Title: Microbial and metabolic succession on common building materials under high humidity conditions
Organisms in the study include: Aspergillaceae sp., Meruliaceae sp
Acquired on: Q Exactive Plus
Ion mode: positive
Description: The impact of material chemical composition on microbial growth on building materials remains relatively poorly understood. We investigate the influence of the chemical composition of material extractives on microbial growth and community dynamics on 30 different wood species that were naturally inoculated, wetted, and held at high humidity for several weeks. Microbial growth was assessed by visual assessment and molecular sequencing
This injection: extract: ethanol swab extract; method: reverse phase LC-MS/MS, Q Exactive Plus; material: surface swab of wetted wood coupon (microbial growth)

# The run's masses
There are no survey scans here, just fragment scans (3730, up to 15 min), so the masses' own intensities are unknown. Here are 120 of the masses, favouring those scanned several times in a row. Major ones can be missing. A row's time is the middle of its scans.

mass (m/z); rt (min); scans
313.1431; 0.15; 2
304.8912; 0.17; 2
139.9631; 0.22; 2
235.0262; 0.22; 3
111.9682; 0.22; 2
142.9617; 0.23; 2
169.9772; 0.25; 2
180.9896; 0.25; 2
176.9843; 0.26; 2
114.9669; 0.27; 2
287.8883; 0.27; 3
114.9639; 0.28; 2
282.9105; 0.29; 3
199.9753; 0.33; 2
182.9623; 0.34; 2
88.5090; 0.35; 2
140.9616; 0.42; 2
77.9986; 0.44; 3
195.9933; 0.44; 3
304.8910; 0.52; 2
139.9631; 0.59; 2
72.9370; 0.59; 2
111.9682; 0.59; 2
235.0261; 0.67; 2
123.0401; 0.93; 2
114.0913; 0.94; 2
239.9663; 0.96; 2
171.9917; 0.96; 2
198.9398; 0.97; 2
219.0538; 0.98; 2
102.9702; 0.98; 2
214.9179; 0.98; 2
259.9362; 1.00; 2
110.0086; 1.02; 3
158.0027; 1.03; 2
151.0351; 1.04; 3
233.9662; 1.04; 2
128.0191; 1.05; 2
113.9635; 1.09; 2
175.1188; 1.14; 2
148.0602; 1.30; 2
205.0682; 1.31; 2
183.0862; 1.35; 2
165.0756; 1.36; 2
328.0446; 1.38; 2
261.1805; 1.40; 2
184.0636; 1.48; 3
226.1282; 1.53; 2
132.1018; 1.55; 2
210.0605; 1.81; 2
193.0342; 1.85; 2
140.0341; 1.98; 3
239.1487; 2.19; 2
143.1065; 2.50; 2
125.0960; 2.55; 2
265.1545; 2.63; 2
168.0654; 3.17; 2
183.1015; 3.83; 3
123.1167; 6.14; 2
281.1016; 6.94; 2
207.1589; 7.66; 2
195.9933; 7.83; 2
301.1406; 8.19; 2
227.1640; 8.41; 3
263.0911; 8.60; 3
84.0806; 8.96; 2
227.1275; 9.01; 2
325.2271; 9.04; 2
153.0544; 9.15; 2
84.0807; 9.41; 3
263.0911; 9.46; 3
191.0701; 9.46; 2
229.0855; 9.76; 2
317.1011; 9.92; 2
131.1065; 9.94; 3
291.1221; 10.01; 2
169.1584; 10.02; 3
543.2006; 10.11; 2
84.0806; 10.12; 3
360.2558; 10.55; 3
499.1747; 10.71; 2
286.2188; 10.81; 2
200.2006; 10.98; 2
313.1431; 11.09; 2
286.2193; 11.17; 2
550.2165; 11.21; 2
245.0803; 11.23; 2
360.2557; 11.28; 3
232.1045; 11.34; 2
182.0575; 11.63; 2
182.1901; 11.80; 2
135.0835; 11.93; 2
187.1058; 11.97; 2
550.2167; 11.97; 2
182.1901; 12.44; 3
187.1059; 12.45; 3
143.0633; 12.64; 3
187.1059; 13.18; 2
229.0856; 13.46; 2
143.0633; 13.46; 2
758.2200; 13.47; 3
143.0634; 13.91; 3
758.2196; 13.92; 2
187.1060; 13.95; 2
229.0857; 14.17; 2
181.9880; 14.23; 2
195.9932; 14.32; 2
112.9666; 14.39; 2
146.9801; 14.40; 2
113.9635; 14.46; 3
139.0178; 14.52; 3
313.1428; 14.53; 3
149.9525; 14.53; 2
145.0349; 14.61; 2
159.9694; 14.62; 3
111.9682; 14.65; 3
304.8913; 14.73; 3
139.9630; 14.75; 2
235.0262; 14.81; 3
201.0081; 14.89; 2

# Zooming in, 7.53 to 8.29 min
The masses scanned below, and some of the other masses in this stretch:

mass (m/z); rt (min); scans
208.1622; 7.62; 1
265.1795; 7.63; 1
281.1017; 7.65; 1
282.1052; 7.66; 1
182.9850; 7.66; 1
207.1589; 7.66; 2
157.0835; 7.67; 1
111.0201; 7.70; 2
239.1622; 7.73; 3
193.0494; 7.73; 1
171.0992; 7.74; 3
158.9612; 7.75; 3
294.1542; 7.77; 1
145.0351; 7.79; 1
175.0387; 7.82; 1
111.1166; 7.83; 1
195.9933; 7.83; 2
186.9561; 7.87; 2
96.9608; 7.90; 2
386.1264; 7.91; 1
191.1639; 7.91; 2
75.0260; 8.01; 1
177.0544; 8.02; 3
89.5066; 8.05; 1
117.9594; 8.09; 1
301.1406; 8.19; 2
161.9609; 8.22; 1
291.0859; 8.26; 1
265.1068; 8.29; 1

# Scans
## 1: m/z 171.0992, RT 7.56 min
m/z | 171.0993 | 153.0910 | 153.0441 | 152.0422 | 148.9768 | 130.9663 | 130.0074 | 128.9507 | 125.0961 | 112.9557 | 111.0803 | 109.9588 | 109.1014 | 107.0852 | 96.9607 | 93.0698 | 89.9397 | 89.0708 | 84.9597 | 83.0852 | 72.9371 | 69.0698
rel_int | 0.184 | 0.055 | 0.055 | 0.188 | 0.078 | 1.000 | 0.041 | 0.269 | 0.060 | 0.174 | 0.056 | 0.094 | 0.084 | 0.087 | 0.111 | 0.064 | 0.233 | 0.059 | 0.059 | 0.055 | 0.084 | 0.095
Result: The ion is C7H16NaO3+. This ion alone may not settle the call. Much of the strong signal is not assigned to this ion.

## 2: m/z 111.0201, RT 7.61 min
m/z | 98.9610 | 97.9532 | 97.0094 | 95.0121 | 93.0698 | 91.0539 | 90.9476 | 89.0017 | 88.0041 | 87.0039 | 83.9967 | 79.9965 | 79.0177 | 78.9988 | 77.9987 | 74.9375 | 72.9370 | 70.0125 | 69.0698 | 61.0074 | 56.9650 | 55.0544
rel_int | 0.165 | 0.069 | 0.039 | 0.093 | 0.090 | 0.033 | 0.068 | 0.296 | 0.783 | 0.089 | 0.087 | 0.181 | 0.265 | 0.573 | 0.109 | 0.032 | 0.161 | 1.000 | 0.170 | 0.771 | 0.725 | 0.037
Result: Unassigned.

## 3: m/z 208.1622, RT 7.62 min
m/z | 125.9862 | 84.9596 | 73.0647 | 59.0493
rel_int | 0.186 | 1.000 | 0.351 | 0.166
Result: The ion is C10H23O4+. What was isolated is the M+1 isotope of that ion.

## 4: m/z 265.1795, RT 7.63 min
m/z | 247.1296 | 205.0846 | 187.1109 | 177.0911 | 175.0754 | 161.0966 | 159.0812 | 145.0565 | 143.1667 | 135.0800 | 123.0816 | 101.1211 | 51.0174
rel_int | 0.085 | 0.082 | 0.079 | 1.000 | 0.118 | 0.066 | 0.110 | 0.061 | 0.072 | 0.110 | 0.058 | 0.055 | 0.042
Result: Ion formula probably C16H25O3+. Estimated probability 0.86.
Peak formulas, by exact mass: 135.0800 C9H11O+; 161.0966 C11H13O+; 177.0911 C11H13O2+ loss of C5H12O; 187.1109 C13H15O+

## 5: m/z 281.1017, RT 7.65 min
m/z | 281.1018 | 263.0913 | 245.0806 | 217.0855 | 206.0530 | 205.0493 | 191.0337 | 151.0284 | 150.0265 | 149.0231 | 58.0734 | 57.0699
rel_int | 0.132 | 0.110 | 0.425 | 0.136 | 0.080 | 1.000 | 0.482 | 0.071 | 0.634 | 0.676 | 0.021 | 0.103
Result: C14H17O6+; most likely C14H16O6 as [M+H]+. No structure assigned. Estimated probability 0.99. Class: Coumarins and derivatives.
Possible structures for C14H16O6 [M+H]+ (probability): 7-hydroxy-6-(1,2,3-trihydroxy-3-methylbutyl)chromen-2-one, CC(C)(O)C(O)C(O)c1cc2ccc(=O)oc2cc1O 9%; 7-hydroxy-3-(1,2,3-trihydroxy-3-methylbutyl)chromen-2-one, CC(C)(O)C(O)C(O)c1cc2ccc(O)cc2oc1=O 9%; something else 82%
Peak formulas, by exact mass: 57.0699 C4H9+; 149.0231 C8H5O3+; 191.0337 C10H7O4+ loss of C4H10O2; 205.0493 C11H9O4+ loss of C3H8O2; 217.0855 C13H13O3+ loss of CH2O2 + H2O; 245.0806 C14H13O4+ loss of 2 H2O; 263.0913 C14H15O5+ loss of H2O; 281.1018 C14H17O6+ precursor

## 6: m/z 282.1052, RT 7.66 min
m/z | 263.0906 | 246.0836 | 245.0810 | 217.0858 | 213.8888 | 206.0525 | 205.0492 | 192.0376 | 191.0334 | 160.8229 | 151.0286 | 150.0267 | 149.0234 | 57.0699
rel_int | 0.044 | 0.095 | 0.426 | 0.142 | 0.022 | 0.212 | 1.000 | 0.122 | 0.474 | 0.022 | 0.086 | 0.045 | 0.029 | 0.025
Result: C14H17O6+; most likely C14H16O6 as [M+H]+. No structure assigned. What was isolated is the M+1 isotope of that ion. Estimated probability 0.88.

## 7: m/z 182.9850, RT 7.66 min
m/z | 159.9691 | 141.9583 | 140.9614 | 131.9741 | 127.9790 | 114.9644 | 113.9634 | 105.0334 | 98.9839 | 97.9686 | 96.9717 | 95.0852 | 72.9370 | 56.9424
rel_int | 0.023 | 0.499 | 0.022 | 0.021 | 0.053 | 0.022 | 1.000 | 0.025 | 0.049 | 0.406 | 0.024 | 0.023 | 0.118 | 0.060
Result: Likely inorganic or metal-containing ion. Estimated probability 0.80.

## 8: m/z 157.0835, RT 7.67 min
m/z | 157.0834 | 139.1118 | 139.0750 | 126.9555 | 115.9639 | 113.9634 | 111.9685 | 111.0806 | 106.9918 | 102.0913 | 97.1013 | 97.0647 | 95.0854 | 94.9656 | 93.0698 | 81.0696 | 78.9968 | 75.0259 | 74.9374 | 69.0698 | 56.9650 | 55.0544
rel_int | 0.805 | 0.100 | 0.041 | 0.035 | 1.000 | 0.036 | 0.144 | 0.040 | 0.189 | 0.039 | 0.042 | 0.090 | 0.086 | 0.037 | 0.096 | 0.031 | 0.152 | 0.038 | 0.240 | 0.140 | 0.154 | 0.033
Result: The ion is C6H14NaO3+. This ion alone may not settle the call. Much of the strong signal is not assigned to this ion.

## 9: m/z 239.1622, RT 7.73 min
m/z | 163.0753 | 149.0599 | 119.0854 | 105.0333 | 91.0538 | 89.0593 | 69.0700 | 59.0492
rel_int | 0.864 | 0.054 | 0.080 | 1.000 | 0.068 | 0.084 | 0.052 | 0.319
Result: By mass alone: 119.0854 C9H11+, 91.0538 C7H7+, 89.0593 C4H9O2+, 69.0700 C5H9+, 59.0492 C3H7O+.

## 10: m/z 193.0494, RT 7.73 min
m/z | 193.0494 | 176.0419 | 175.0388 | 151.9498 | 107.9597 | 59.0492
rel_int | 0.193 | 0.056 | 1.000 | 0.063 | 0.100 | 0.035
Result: [M+H]+ of C10H8O4; a weak lead is Methylenedioxycinnamic acid, O=C(O)C=Cc1ccc2c(c1)OCO2 or something close to it. Estimated probability 0.52.
Possible structures for C10H8O4 [M+H]+ (probability): Methylenedioxycinnamic acid, O=C(O)C=Cc1ccc2c(c1)OCO2 41%; 5-methoxy-1-benzofuran-6-carboxylic acid, COc1cc2ccoc2cc1C(=O)O 3%; something else 56%
Peak formulas, by exact mass: 175.0388 C10H7O3+ loss of H2O; 193.0494 C10H9O4+ precursor

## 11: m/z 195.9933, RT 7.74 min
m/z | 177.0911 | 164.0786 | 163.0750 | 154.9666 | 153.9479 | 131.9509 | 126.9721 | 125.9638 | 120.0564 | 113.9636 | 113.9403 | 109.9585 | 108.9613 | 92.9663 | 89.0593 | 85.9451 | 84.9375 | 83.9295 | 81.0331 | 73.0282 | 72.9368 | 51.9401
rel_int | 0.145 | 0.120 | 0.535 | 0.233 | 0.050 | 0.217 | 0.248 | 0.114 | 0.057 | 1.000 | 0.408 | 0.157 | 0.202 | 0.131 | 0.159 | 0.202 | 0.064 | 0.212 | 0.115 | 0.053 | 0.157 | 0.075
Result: Likely inorganic or metal-containing ion. Estimated probability 0.80.

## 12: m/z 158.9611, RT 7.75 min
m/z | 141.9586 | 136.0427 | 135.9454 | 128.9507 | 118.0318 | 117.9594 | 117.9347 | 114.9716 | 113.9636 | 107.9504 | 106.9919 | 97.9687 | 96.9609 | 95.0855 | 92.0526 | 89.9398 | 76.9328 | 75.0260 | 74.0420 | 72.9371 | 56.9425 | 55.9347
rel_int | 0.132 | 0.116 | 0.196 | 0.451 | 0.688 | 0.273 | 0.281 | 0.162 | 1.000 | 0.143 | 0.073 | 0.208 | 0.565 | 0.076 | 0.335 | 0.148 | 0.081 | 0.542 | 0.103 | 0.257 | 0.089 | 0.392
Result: Likely inorganic or metal-containing ion. Estimated probability 0.80.

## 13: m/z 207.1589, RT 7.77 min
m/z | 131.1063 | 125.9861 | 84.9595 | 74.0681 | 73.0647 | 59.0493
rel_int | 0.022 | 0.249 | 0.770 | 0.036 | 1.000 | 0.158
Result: C10H23O4+; most likely C10H22O4 as [M+H]+. No structure assigned. Estimated probability 0.89. Class: Organooxygen compounds. This scan alone may not settle the call.
Possible structures for C10H22O4 [M+H]+ (probability): COCC(C)OCC(C)OCC(C)O 39%; 2-[2-(2-methoxypropoxy)propoxy]propan-1-ol, COC(C)COC(C)COC(C)CO 9%; 2-[1-(1-methoxypropan-2-yloxy)propan-2-yloxy]propan-1-ol, COCC(C)OCC(C)OC(C)CO 3%; 1-[1-(2-methoxypropoxy)propan-2-yloxy]propan-2-ol, COC(C)COCC(C)OCC(C)O 3%; something else 46%
Peak formulas, by exact mass: 59.0493 C3H7O+; 73.0647 C4H9O+

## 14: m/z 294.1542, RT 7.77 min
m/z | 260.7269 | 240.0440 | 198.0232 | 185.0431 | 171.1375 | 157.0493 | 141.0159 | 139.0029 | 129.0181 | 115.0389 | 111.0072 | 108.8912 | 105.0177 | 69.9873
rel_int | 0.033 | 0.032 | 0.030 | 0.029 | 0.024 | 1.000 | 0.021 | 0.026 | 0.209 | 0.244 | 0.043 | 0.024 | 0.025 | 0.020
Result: Likely Triethyl citrate, CCOC(=O)CC(O)(CC(=O)OCC)C(=O)OCC (C12H20O7, [M+NH4]+). Estimated probability 0.86. Class: Carboxylic acids and derivatives.
Possible structures for C12H20O7 [M+NH4]+ (probability): Triethyl citrate, CCOC(=O)CC(O)(CC(=O)OCC)C(=O)OCC 86%; something else 14%
Peak formulas, by exact mass: 111.0072 C5H3O3+; 115.0389 C5H7O3+; 129.0181 C5H5O4+; 157.0493 C7H9O4+

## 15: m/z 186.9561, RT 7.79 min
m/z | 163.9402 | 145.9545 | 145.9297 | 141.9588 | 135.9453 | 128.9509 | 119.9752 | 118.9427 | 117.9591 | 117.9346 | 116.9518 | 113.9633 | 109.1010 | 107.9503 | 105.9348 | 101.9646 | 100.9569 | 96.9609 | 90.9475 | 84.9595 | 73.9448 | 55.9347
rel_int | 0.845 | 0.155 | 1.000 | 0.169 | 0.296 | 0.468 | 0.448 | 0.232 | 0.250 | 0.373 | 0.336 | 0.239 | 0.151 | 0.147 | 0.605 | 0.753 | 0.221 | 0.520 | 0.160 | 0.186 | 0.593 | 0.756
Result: Likely inorganic or metal-containing ion. Estimated probability 0.80.

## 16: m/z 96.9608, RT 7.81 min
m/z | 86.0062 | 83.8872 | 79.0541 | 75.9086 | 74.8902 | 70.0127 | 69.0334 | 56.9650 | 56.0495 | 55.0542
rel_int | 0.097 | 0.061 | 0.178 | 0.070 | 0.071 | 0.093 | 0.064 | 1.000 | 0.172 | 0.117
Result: No annotation.

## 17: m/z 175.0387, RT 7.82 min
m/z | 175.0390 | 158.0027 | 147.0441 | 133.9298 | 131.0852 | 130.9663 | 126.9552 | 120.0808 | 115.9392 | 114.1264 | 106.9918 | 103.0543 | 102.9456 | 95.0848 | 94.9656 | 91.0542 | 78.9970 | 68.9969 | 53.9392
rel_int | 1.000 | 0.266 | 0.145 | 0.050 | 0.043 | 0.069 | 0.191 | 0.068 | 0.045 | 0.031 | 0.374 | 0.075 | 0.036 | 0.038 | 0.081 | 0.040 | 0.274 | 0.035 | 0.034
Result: Neutral losses: CO to 147.0441. By mass alone: 103.0543 C8H7+.

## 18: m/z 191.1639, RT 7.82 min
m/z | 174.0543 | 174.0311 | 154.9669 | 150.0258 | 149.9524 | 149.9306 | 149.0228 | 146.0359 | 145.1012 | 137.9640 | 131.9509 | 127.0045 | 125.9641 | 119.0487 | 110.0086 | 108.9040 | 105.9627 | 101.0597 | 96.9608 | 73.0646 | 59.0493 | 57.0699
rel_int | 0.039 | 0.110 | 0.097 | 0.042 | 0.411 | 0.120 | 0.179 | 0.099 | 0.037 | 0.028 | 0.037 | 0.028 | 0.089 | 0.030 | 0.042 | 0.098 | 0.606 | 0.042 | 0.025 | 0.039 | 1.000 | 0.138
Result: C10H23O3+; most likely C10H22O3 as [M+H]+. No structure assigned. Much of the strong signal is not assigned to this ion.

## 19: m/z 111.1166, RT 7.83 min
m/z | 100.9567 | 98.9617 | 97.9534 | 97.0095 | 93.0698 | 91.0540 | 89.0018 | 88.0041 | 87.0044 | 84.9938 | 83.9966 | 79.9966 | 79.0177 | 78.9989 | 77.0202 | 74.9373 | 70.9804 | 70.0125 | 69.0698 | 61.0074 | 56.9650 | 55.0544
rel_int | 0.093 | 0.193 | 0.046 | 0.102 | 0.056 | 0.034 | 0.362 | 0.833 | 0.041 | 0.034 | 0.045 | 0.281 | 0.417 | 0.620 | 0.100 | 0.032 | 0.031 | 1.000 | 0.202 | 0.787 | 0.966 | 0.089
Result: Ion formula probably C8H15+. May be an in-source fragment. Much of the strong signal is not assigned to this ion.

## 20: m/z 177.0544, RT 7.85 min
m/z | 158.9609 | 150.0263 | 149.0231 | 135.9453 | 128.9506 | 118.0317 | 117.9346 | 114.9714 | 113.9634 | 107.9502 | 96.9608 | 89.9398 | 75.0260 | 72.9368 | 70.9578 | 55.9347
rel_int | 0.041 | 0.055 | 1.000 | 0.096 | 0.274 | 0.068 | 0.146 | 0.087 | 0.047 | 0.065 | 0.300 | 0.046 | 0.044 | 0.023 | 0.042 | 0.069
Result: Tentatively Monoethyl phthalate, CCOC(=O)c1ccccc1C(=O)O (C10H10O4, [M+H-H2O]+). Estimated probability 0.52.
Possible structures for C10H10O4 [M+H-H2O]+ (probability): Monoethyl phthalate, CCOC(=O)c1ccccc1C(=O)O 52%; something else 48%
Peak formulas, by exact mass: 149.0231 C8H5O3+ loss of C2H4

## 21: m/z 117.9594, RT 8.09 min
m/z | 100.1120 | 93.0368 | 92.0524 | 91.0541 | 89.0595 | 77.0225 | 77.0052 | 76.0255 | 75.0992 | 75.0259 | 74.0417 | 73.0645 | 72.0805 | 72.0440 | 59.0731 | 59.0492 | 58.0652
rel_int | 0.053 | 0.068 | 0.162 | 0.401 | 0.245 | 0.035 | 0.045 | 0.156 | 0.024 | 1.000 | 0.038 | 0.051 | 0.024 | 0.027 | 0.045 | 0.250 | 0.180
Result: Not annotated.

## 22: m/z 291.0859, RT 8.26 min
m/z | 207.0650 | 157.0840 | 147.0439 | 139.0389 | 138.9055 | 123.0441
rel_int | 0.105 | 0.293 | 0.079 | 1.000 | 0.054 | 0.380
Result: Likely epicatechin, Oc1cc(O)c2c(c1)OC(c1ccc(O)c(O)c1)C(O)C2 (C15H14O6, [M+H]+). Estimated probability 0.81. Class: Flavonoids.
Possible structures for C15H14O6 [M+H]+ (probability): epicatechin, Oc1cc(O)c2c(c1)OC(c1ccc(O)c(O)c1)C(O)C2 81%; something else 19%
Peak formulas, by exact mass: 123.0441 C7H7O2+; 139.0389 C7H7O3+; 147.0439 C9H7O2+; 207.0650 C11H11O4+ loss of C4H4O2

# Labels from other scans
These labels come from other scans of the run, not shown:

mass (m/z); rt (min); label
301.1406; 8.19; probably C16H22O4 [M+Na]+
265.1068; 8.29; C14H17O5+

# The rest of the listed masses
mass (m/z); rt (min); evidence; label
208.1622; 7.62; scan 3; perhaps an isotope peak of C10H23O4+
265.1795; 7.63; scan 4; tentatively C16H25O3+
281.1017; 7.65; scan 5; probably C14H16O6 [M+H]+
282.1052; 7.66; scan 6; perhaps an isotope peak of C14H17O6+
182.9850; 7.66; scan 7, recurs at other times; probably an inorganic or metal-containing ion (perhaps background, or a peak's tail)
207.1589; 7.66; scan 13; probably C10H22O4 [M+H]+
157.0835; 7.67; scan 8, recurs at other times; probably C6H14NaO3+ (the spectrum may be mixed) (perhaps background, or a peak's tail)
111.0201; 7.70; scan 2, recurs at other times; unlabelled (perhaps background, or a peak's tail)
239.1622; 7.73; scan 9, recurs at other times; unlabelled (perhaps background, or a peak's tail)
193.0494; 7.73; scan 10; tentatively Methylenedioxycinnamic acid or an isomer, C10H8O4 [M+H]+
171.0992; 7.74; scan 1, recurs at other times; probably C7H16NaO3+ (the spectrum may be mixed) (perhaps background, or a peak's tail)
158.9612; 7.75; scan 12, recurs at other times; probably an inorganic or metal-containing ion (perhaps background, or a peak's tail)
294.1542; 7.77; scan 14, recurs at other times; likely Triethyl citrate, C12H20O7 [M+NH4]+, usually a lab contaminant (perhaps background, or a peak's tail)
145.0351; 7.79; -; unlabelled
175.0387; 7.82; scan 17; unlabelled
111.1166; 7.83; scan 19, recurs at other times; tentatively C8H15+ (the spectrum may be mixed) (perhaps background, or a peak's tail)
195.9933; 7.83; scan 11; probably an inorganic or metal-containing ion
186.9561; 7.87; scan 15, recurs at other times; probably an inorganic or metal-containing ion (perhaps background, or a peak's tail)
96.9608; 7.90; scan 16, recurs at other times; unlabelled (perhaps background, or a peak's tail)
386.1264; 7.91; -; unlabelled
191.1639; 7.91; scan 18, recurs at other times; probably C10H22O3 [M+H]+ (the spectrum may be mixed) (perhaps background, or a peak's tail)
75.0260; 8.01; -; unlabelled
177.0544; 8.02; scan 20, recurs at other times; tentatively Monoethyl phthalate, C10H10O4 [M+H-H2O]+, usually a lab contaminant (perhaps background, or a peak's tail)
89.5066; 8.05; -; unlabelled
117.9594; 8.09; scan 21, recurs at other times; unlabelled (perhaps background, or a peak's tail)
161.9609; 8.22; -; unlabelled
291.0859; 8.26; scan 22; likely epicatechin, C15H14O6 [M+H]+